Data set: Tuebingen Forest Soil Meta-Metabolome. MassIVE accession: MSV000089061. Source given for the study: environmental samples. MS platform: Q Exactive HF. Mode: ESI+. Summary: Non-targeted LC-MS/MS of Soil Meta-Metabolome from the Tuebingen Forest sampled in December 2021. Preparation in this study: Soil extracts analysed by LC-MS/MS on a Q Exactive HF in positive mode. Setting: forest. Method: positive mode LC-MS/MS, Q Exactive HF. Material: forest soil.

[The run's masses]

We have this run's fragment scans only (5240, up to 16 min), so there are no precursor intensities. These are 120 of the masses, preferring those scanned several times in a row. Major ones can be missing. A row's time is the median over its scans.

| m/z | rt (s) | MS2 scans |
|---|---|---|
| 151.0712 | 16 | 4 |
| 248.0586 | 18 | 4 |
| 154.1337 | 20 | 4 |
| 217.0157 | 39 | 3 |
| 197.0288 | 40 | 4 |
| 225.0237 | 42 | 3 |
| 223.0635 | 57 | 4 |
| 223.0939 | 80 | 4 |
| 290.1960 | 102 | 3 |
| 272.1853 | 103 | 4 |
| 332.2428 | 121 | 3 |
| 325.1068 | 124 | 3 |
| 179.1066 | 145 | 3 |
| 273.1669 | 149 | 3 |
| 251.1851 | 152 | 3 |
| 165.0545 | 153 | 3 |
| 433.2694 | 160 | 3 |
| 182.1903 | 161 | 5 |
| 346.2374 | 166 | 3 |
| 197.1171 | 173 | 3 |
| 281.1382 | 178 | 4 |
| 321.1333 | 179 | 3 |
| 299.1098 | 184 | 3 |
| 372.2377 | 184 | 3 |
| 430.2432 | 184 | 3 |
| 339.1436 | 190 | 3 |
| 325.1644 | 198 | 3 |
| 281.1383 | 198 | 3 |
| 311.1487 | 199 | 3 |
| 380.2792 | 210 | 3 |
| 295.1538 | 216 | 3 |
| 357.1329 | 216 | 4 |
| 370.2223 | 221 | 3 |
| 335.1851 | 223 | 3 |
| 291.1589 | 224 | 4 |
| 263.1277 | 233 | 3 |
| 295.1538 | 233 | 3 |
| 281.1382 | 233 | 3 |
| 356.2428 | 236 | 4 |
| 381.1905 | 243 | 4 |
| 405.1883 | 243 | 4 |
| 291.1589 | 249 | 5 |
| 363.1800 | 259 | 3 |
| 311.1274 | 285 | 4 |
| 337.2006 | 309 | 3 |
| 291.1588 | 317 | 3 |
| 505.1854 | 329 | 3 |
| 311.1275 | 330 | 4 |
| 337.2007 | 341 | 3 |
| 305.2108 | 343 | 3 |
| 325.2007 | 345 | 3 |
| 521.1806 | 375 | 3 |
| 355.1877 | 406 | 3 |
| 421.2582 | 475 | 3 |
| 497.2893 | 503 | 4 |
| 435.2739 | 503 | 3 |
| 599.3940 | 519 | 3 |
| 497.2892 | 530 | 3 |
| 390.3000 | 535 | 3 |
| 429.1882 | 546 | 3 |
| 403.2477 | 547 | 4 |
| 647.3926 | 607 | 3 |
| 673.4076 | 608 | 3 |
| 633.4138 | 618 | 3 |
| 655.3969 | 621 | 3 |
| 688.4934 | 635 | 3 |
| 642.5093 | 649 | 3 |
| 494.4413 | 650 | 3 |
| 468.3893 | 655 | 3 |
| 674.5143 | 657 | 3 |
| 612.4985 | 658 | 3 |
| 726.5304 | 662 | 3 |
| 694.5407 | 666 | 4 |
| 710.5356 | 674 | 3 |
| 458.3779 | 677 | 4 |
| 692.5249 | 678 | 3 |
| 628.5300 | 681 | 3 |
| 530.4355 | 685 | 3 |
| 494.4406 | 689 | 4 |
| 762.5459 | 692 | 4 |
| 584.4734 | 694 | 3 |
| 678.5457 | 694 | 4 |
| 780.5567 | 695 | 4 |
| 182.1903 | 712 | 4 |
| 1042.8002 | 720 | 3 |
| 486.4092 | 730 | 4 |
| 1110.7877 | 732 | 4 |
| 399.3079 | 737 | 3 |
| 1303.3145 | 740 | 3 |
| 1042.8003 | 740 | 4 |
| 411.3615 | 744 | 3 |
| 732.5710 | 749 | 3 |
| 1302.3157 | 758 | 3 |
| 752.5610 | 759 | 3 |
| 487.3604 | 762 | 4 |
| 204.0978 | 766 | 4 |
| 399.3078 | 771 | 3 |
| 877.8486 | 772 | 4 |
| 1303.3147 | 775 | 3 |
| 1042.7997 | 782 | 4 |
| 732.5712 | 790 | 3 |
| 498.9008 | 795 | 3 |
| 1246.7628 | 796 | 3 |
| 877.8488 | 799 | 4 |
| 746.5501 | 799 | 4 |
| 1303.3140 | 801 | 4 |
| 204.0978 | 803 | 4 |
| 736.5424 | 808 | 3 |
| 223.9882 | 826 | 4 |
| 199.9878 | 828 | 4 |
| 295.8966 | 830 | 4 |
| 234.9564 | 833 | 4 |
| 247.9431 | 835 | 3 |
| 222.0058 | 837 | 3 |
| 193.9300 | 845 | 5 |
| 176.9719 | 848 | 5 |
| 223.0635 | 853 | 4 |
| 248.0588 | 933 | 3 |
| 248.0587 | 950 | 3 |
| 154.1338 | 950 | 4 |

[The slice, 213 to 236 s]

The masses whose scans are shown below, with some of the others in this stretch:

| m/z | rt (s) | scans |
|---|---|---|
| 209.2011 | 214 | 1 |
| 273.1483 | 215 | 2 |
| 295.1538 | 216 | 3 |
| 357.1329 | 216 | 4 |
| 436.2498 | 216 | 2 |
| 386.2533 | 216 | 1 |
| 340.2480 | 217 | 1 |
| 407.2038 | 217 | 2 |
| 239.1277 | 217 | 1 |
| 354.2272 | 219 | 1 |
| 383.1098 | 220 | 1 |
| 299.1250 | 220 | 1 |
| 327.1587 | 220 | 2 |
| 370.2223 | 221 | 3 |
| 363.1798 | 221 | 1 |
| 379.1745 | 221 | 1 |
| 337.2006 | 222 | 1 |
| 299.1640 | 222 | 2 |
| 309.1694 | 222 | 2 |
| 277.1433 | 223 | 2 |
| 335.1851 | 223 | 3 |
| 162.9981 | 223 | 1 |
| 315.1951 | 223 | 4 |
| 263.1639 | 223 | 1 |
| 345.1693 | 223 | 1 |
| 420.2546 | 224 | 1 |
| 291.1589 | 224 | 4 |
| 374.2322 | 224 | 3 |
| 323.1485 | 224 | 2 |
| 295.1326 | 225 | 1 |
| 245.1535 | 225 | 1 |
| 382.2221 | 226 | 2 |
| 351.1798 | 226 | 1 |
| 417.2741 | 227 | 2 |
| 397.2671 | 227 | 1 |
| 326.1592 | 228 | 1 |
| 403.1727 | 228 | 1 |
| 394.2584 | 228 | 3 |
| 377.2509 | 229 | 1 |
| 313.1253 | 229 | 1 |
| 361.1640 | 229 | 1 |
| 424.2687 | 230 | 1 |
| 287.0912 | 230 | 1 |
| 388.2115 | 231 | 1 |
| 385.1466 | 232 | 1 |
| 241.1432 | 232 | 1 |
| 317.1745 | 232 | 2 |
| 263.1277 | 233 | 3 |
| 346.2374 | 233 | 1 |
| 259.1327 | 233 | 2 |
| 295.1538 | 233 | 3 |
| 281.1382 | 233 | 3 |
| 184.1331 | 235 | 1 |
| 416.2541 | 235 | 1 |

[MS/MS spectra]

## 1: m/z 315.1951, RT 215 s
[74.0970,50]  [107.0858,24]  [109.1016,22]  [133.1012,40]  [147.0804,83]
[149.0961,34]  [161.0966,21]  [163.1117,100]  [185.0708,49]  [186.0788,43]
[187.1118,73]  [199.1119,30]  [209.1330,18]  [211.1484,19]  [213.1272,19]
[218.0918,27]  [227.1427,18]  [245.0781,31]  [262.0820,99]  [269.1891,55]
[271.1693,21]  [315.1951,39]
Tentative composition C20H27O3+.
Assigned peaks:
315.1951 C20H27O3+ precursor
271.1693 C18H23O2+
227.1427 C16H19O+
213.1272 C15H17O+
211.1484 C16H19+
209.1330 C16H17+
199.1119 C14H15O+
187.1118 C13H15O+
163.1117 C11H15O+
161.0966 C11H13O+
109.1016 C8H13+
107.0858 C8H11+

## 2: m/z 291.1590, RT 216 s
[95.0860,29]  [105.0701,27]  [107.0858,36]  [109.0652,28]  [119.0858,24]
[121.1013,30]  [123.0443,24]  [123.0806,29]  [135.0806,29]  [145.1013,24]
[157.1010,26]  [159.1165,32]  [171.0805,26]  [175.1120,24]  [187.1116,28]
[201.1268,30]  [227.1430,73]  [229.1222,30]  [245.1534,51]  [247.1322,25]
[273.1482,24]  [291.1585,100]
The ion is C17H23O4+.
Assigned peaks:
291.1585 C17H23O4+ precursor
273.1482 C17H21O3+
247.1322 C15H19O3+
245.1534 C16H21O2+
229.1222 C15H17O2+
227.1430 C16H19O+
201.1268 C14H17O+
187.1116 C13H15O+
175.1120 C12H15O+
171.0805 C12H11O+
135.0806 C9H11O+
123.0806 C8H11O+
123.0443 C7H7O2+
119.0858 C9H11+
109.0652 C7H9O+
107.0858 C8H11+
105.0701 C8H9+
95.0860 C7H11+

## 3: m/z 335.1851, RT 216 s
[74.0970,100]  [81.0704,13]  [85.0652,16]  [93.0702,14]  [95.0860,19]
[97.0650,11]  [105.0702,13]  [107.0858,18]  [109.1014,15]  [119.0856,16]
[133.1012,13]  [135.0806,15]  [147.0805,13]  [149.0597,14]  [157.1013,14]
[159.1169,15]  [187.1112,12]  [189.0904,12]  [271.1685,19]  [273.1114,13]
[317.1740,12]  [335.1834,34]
The ion is C19H27O5+.
Assigned peaks:
335.1834 C19H27O5+ precursor
189.0904 C12H13O2+
187.1112 C13H15O+
149.0597 C9H9O2+
135.0806 C9H11O+
119.0856 C9H11+
109.1014 C8H13+
107.0858 C8H11+
105.0702 C8H9+
97.0650 C6H9O+
95.0860 C7H11+
93.0702 C7H9+
85.0652 C5H9O+
81.0704 C6H9+

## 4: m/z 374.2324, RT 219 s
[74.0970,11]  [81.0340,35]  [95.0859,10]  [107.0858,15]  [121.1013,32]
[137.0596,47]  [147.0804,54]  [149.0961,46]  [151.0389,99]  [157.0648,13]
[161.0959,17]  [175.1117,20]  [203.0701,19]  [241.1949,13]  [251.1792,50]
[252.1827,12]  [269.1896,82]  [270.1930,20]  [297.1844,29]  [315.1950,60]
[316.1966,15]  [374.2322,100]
The ion is C22H32NO4+.
Assigned peaks:
374.2322 C22H32NO4+ precursor
315.1950 C20H27O3+
297.1844 C20H25O2+
269.1896 C19H25O+
251.1792 C19H23+
241.1949 C18H25+
203.0701 C12H11O3+
175.1117 C12H15O+
161.0959 C11H13O+
157.0648 C11H9O+
151.0389 C8H7O3+
137.0596 C8H9O2+
107.0858 C8H11+
95.0859 C7H11+
81.0340 C5H5O+
74.0970 C4H12N+

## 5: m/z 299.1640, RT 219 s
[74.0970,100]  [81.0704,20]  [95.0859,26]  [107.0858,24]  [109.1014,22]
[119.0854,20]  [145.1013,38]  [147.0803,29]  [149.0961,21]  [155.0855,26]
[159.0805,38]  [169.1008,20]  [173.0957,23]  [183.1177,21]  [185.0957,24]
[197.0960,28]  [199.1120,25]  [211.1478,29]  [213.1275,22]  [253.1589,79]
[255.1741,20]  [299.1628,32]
The ion is C19H23O3+.
Assigned peaks:
299.1628 C19H23O3+ precursor
255.1741 C18H23O+
253.1589 C18H21O+
213.1275 C15H17O+
211.1478 C16H19+
199.1120 C14H15O+
197.0960 C14H13O+
185.0957 C13H13O+
183.1177 C14H15+
173.0957 C12H13O+
169.1008 C13H13+
159.0805 C11H11O+
155.0855 C12H11+
119.0854 C9H11+
109.1014 C8H13+
107.0858 C8H11+
95.0859 C7H11+
81.0704 C6H9+

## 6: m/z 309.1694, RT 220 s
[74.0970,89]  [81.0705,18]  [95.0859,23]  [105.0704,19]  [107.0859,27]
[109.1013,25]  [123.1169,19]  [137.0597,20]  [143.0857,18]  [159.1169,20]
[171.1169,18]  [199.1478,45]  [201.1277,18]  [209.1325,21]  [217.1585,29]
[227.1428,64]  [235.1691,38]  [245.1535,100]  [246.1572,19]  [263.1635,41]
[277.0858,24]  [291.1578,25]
Likely formula C17H24O5 ([M+H]+, ion C17H25O5+).
Candidates for C17H24O5 [M+H]+, with the chance of each:
0.19 CC1(C(=O)O)CCCC2(C)C1CC(O)C1=CC(=O)CCC12O
0.81 not listed
Assigned peaks:
263.1635 C16H23O3+
245.1535 C16H21O2+
235.1691 C15H23O2+
227.1428 C16H19O+
217.1585 C15H21O+
209.1325 C16H17+
201.1277 C14H17O+
199.1478 C15H19+
143.0857 C11H11+
137.0597 C8H9O2+
123.1169 C9H15+
109.1013 C8H13+
107.0859 C8H11+
105.0704 C8H9+
95.0859 C7H11+
81.0705 C6H9+

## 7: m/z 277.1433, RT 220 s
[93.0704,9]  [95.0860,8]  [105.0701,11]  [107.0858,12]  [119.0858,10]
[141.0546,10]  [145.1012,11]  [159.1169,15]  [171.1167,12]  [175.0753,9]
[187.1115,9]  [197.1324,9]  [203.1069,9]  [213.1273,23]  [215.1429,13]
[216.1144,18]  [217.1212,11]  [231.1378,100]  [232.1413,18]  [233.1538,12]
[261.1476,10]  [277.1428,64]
The ion is C16H21O4+.
Assigned peaks:
277.1428 C16H21O4+ precursor
233.1538 C15H21O2+
231.1378 C15H19O2+
216.1144 C14H16O2+•
215.1429 C15H19O+
213.1273 C15H17O+
203.1069 C13H15O2+
197.1324 C15H17+
187.1115 C13H15O+
175.0753 C11H11O2+
141.0546 C7H9O3+
119.0858 C9H11+
107.0858 C8H11+
105.0701 C8H9+
95.0860 C7H11+
93.0704 C7H9+

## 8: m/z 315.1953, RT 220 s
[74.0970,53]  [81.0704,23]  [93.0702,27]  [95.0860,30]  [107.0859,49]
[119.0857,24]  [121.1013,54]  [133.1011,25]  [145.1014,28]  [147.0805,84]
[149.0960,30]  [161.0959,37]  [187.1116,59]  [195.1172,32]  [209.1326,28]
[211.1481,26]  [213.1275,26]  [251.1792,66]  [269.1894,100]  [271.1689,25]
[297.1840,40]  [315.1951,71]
Likely formula C20H26O3 ([M+H]+, ion C20H27O3+).
Assigned peaks:
315.1951 C20H27O3+ precursor
271.1689 C18H23O2+
269.1894 C19H25O+
251.1792 C19H23+
213.1275 C15H17O+
211.1481 C16H19+
209.1326 C16H17+
195.1172 C15H15+
187.1116 C13H15O+
161.0959 C11H13O+
119.0857 C9H11+
107.0859 C8H11+
95.0860 C7H11+
93.0702 C7H9+
81.0704 C6H9+

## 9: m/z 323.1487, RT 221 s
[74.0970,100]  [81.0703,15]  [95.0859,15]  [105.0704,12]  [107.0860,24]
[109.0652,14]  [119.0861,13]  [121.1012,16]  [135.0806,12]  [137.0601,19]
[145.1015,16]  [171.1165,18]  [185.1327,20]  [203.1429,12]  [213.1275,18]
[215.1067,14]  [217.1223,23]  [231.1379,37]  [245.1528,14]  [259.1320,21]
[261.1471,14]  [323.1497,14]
Likely formula C17H22O6 ([M+H]+, ion C17H23O6+).
Candidates for C17H22O6 [M+H]+, with the chance of each:
0.07 CC(C)(C)C12CC3OC(=O)C4(CCCC34C13COC(=O)C3O)O2
0.03 CC1CCC23C4C(=O)OC2(OC2OC(=O)C4C2(C)C3(C)C)C1O
0.90 not listed
Assigned peaks:
323.1497 C17H23O6+ precursor
231.1379 C15H19O2+
217.1223 C14H17O2+
215.1067 C14H15O2+
213.1275 C15H17O+
203.1429 C14H19O+
185.1327 C14H17+
137.0601 C8H9O2+
135.0806 C9H11O+
119.0861 C9H11+
109.0652 C7H9O+
107.0860 C8H11+
105.0704 C8H9+
95.0859 C7H11+
81.0703 C6H9+

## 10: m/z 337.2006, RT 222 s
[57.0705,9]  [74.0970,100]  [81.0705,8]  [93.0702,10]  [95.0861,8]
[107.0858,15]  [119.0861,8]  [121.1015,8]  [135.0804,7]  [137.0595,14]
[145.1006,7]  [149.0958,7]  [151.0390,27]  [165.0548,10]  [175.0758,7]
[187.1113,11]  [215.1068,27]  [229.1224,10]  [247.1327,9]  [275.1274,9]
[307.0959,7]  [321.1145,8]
The ion is C19H29O5+. This ion alone may not settle the call. Much of the strong signal is not assigned to this ion.

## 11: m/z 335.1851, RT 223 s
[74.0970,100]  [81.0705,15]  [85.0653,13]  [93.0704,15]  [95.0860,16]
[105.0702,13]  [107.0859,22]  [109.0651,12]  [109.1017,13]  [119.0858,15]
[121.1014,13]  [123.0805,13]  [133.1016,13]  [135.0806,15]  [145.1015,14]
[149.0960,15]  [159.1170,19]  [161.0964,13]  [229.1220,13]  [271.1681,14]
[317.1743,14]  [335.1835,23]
The ion is C19H27O5+.
Assigned peaks:
335.1835 C19H27O5+ precursor
317.1743 C19H25O4+
229.1220 C15H17O2+
161.0964 C11H13O+
135.0806 C9H11O+
123.0805 C8H11O+
119.0858 C9H11+
109.1017 C8H13+
109.0651 C7H9O+
107.0859 C8H11+
105.0702 C8H9+
95.0860 C7H11+
93.0704 C7H9+
85.0653 C5H9O+
81.0705 C6H9+

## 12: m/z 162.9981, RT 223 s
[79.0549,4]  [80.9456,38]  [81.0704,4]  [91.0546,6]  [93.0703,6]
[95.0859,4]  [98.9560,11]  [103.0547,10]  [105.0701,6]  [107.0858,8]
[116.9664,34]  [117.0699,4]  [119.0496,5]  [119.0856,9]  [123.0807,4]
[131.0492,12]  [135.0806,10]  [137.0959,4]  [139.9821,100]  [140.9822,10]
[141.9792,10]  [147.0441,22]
Likely inorganic or metal-containing ion. This scan alone may not settle the call.

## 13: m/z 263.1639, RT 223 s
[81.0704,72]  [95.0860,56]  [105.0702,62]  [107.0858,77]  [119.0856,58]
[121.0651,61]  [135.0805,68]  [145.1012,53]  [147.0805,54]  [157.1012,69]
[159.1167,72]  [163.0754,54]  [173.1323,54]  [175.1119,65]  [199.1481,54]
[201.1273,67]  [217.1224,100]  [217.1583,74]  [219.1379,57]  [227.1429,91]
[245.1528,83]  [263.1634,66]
The ion is C16H23O3+.
Assigned peaks:
263.1634 C16H23O3+ precursor
227.1429 C16H19O+
219.1379 C14H19O2+
217.1583 C15H21O+
217.1224 C14H17O2+
201.1273 C14H17O+
199.1481 C15H19+
175.1119 C12H15O+
163.0754 C10H11O2+
135.0805 C9H11O+
121.0651 C8H9O+
119.0856 C9H11+
107.0858 C8H11+
105.0702 C8H9+
95.0860 C7H11+
81.0704 C6H9+

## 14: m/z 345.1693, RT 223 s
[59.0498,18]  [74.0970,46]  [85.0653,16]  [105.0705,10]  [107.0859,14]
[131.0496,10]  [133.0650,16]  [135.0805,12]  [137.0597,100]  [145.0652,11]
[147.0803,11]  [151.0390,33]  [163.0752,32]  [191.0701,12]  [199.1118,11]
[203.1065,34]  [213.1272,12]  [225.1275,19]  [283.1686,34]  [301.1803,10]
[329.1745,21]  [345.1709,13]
Likely formula C20H24O5 ([M+H]+, ion C20H25O5+).
Assigned peaks:
345.1709 C20H25O5+ precursor
301.1803 C19H25O3+
283.1686 C19H23O2+
225.1275 C16H17O+
213.1272 C15H17O+
203.1065 C13H15O2+
199.1118 C14H15O+
191.0701 C11H11O3+
163.0752 C10H11O2+
151.0390 C8H7O3+
145.0652 C10H9O+
137.0597 C8H9O2+
135.0805 C9H11O+
133.0650 C9H9O+
131.0496 C9H7O+
107.0859 C8H11+
105.0705 C8H9+
85.0653 C5H9O+
59.0498 C3H7O+

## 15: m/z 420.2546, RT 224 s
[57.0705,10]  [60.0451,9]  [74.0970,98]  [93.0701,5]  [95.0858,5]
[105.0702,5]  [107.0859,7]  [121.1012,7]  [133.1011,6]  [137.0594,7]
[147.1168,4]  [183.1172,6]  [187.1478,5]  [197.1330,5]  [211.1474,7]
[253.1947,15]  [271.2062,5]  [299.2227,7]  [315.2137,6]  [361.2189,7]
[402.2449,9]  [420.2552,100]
Fragments with one fitting formula: 107.0859 C8H11+, 105.0702 C8H9+, 95.0858 C7H11+, 74.0970 C4H12N+. Formula: undetermined. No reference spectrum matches.

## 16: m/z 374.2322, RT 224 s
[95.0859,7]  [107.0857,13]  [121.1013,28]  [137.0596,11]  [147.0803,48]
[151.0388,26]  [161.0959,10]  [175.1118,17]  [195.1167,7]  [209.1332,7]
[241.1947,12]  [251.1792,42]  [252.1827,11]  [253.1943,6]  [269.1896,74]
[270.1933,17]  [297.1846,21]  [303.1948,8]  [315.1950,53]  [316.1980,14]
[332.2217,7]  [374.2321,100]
The ion is C22H32NO4+.
Assigned peaks:
374.2321 C22H32NO4+ precursor
332.2217 C20H30NO3+
315.1950 C20H27O3+
303.1948 C19H27O3+
297.1846 C20H25O2+
269.1896 C19H25O+
251.1792 C19H23+
241.1947 C18H25+
209.1332 C16H17+
195.1167 C15H15+
175.1118 C12H15O+
161.0959 C11H13O+
151.0388 C8H7O3+
137.0596 C8H9O2+
107.0857 C8H11+
95.0859 C7H11+

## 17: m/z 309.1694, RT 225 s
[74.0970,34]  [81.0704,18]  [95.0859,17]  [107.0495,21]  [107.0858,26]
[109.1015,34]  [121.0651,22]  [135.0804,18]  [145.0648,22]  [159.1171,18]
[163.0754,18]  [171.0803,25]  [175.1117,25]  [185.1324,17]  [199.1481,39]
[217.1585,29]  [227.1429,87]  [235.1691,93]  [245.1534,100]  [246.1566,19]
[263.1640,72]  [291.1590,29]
Likely formula C17H24O5 ([M+H]+, ion C17H25O5+).
Candidates for C17H24O5 [M+H]+, with the chance of each:
0.19 CC1(C(=O)O)CCCC2(C)C1CC(O)C1=CC(=O)CCC12O
0.81 not listed
Assigned peaks:
291.1590 C17H23O4+
263.1640 C16H23O3+
245.1534 C16H21O2+
235.1691 C15H23O2+
227.1429 C16H19O+
217.1585 C15H21O+
199.1481 C15H19+
185.1324 C14H17+
175.1117 C12H15O+
163.0754 C10H11O2+
145.0648 C10H9O+
135.0804 C9H11O+
121.0651 C8H9O+
109.1015 C8H13+
107.0858 C8H11+
107.0495 C7H7O+
95.0859 C7H11+
81.0704 C6H9+

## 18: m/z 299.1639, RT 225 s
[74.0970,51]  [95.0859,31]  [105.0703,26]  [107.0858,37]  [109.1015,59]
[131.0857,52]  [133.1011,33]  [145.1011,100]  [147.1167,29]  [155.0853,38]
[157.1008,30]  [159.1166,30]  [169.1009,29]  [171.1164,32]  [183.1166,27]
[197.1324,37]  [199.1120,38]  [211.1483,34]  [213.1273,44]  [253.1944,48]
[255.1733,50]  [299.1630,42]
The ion is C19H23O3+.
Assigned peaks:
299.1630 C19H23O3+ precursor
213.1273 C15H17O+
211.1483 C16H19+
199.1120 C14H15O+
197.1324 C15H17+
183.1166 C14H15+
169.1009 C13H13+
155.0853 C12H11+
109.1015 C8H13+
107.0858 C8H11+
105.0703 C8H9+
95.0859 C7H11+

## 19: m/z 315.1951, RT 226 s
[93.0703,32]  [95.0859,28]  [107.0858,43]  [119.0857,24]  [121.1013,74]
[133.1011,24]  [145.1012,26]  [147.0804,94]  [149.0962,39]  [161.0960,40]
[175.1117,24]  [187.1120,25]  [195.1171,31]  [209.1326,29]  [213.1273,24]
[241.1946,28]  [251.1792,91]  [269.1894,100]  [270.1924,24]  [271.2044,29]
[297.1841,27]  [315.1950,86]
Likely formula C20H26O3 ([M+H]+, ion C20H27O3+). Class: Prenol lipids.
Assigned peaks:
315.1950 C20H27O3+ precursor
269.1894 C19H25O+
251.1792 C19H23+
241.1946 C18H25+
213.1273 C15H17O+
209.1326 C16H17+
195.1171 C15H15+
187.1120 C13H15O+
175.1117 C12H15O+
161.0960 C11H13O+
119.0857 C9H11+
107.0858 C8H11+
95.0859 C7H11+
93.0703 C7H9+

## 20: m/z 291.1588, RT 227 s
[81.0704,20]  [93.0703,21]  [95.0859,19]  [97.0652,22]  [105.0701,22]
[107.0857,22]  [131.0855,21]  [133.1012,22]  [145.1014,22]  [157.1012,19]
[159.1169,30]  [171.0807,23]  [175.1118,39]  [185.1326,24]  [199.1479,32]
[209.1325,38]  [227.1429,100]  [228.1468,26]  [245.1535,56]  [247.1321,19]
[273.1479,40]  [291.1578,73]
Appears at about the same time as scan 6, and together they fit one molecule, C17H24O5, as [M+H]+ there and [M+H-H2O]+ here. That would make the ion C17H23O4+.
Assigned peaks:
291.1578 C17H23O4+ precursor
273.1479 C17H21O3+
245.1535 C16H21O2+
227.1429 C16H19O+
209.1325 C16H17+
199.1479 C15H19+
185.1326 C14H17+
175.1118 C12H15O+
171.0807 C12H11O+
107.0857 C8H11+
105.0701 C8H9+
97.0652 C6H9O+
95.0859 C7H11+
93.0703 C7H9+
81.0704 C6H9+

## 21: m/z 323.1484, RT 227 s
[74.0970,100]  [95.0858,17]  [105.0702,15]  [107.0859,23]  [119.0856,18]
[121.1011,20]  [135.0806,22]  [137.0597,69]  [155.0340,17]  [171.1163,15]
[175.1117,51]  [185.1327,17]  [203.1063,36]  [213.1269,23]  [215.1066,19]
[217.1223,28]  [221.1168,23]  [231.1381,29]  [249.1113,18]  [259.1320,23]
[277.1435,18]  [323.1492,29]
Likely formula C17H22O6 ([M+H]+, ion C17H23O6+).
Candidates for C17H22O6 [M+H]+, with the chance of each:
0.07 CC(C)(C)C12CC3OC(=O)C4(CCCC34C13COC(=O)C3O)O2
0.03 CC1CCC23C4C(=O)OC2(OC2OC(=O)C4C2(C)C3(C)C)C1O
0.90 not listed
Assigned peaks:
323.1492 C17H23O6+ precursor
277.1435 C16H21O4+
231.1381 C15H19O2+
221.1168 C13H17O3+
217.1223 C14H17O2+
215.1066 C14H15O2+
213.1269 C15H17O+
203.1063 C13H15O2+
185.1327 C14H17+
175.1117 C12H15O+
155.0340 C7H7O4+
137.0597 C8H9O2+
135.0806 C9H11O+
119.0856 C9H11+
107.0859 C8H11+
105.0702 C8H9+
95.0858 C7H11+

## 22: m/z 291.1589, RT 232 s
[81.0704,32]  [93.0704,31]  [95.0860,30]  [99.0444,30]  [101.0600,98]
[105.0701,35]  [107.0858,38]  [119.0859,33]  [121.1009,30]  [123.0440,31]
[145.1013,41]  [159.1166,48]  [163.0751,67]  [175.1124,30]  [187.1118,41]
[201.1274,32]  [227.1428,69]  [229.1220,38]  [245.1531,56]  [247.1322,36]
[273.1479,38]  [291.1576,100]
This mass peaks at the same time as that of scan 6, and the two masses fit one molecule, C17H24O5, as [M+H]+ there and [M+H-H2O]+ here. Going by this scan only: Precursor loses H2O to 273.1479, CH2O2 to 245.1531, CH2O2 + H2O to 227.1428. Fragments with one fitting formula: 123.0440 C7H7O2+, 119.0859 C9H11+, 107.0858 C8H11+, 105.0701 C8H9+, 101.0600 C5H9O2+, 99.0444 C5H7O2+, 95.0860 C7H11+, 93.0704 C7H9+, 81.0704 C6H9+. Formula: undetermined. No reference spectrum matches.

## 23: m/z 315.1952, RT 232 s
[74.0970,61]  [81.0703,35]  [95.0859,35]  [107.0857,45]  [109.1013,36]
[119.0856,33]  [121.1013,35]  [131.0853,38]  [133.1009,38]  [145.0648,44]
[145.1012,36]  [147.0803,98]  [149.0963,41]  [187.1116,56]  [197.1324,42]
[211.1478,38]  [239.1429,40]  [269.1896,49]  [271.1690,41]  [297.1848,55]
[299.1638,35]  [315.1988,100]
Precursor loses H2O to 297.1848, CH2O2 to 269.1896. Fragments with one fitting formula: 119.0856 C9H11+, 109.1013 C8H13+, 107.0857 C8H11+, 95.0859 C7H11+, 81.0703 C6H9+, 74.0970 C4H12N+. Formula: undetermined. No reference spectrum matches.

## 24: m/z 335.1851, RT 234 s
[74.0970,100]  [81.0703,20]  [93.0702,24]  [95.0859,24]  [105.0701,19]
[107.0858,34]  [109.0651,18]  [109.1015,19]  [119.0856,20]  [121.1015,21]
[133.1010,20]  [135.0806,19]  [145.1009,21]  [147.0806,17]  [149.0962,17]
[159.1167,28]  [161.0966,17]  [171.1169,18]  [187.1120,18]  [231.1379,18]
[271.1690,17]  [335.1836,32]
The ion is C19H27O5+.
Assigned peaks:
335.1836 C19H27O5+ precursor
271.1690 C18H23O2+
231.1379 C15H19O2+
187.1120 C13H15O+
161.0966 C11H13O+
135.0806 C9H11O+
119.0856 C9H11+
109.1015 C8H13+
109.0651 C7H9O+
107.0858 C8H11+
105.0701 C8H9+
95.0859 C7H11+
93.0702 C7H9+
81.0703 C6H9+

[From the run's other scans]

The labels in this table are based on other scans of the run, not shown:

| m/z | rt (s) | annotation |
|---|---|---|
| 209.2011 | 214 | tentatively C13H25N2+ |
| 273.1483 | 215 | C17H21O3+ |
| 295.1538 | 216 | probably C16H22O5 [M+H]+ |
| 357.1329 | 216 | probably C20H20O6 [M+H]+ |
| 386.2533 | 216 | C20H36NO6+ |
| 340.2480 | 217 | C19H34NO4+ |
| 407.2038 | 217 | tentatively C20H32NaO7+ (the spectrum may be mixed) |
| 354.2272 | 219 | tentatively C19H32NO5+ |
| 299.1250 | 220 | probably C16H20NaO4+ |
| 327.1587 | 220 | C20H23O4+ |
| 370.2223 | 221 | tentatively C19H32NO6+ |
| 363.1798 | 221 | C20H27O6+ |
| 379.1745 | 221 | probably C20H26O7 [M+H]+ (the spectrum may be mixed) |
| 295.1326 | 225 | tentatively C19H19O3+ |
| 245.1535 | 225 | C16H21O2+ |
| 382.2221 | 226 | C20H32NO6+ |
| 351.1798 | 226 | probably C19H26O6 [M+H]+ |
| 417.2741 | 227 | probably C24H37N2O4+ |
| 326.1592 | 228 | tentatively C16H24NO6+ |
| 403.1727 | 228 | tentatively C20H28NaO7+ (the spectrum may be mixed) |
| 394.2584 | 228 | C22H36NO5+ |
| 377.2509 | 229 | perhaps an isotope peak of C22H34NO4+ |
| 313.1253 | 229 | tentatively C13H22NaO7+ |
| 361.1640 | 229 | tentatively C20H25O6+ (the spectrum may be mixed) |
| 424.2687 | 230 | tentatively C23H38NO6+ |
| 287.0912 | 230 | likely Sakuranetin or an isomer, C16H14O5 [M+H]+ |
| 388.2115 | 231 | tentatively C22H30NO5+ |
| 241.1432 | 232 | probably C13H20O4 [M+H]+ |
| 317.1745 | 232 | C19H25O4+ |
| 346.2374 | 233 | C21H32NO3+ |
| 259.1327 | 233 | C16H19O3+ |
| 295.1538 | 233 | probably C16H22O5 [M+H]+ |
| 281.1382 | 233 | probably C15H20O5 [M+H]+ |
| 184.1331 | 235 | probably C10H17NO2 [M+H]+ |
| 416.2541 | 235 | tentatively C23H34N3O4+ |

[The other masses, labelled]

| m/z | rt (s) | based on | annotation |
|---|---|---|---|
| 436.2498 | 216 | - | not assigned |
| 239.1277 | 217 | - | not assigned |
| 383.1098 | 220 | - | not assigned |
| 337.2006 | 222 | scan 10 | probably C19H29O5+ (the spectrum may be mixed) |
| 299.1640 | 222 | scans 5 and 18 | C19H23O3+ |
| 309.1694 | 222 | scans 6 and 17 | probably C17H24O5 [M+H]+ |
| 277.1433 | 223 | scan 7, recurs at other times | C16H21O4+ (perhaps background, or a peak's tail) |
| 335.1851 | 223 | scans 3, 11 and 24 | C19H27O5+ |
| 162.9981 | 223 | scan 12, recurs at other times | probably an inorganic or metal-containing ion (perhaps background, or a peak's tail) |
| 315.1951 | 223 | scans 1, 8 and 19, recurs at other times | probably C20H26O3 [M+H]+ (perhaps background, or a peak's tail) |
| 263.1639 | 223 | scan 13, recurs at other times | C16H23O3+ (perhaps background, or a peak's tail) |
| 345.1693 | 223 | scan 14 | probably C20H24O5 [M+H]+ |
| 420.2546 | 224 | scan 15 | not assigned |
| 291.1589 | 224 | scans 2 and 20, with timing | probably [M+H-H2O]+ of the molecule that gives 309.1694 (C17H24O5) |
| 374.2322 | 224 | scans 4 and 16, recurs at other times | C22H32NO4+ (perhaps background, or a peak's tail) |
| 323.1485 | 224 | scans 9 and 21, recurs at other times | probably C17H22O6 [M+H]+ (perhaps background, or a peak's tail) |
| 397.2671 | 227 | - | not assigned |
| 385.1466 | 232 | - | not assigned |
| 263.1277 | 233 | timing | probably [M+H-H2O]+ of the molecule that gives 281.1382 (C15H20O5) |

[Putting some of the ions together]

- At 222 s, 2 masses probably come from one molecule, C17H24O5: 309.1694 [M+H]+ and 291.1589 [M+H-H2O]+.
- At 233 s, 2 masses probably come from one molecule, C15H20O5: 281.1382 [M+H]+ and 263.1277 [M+H-H2O]+.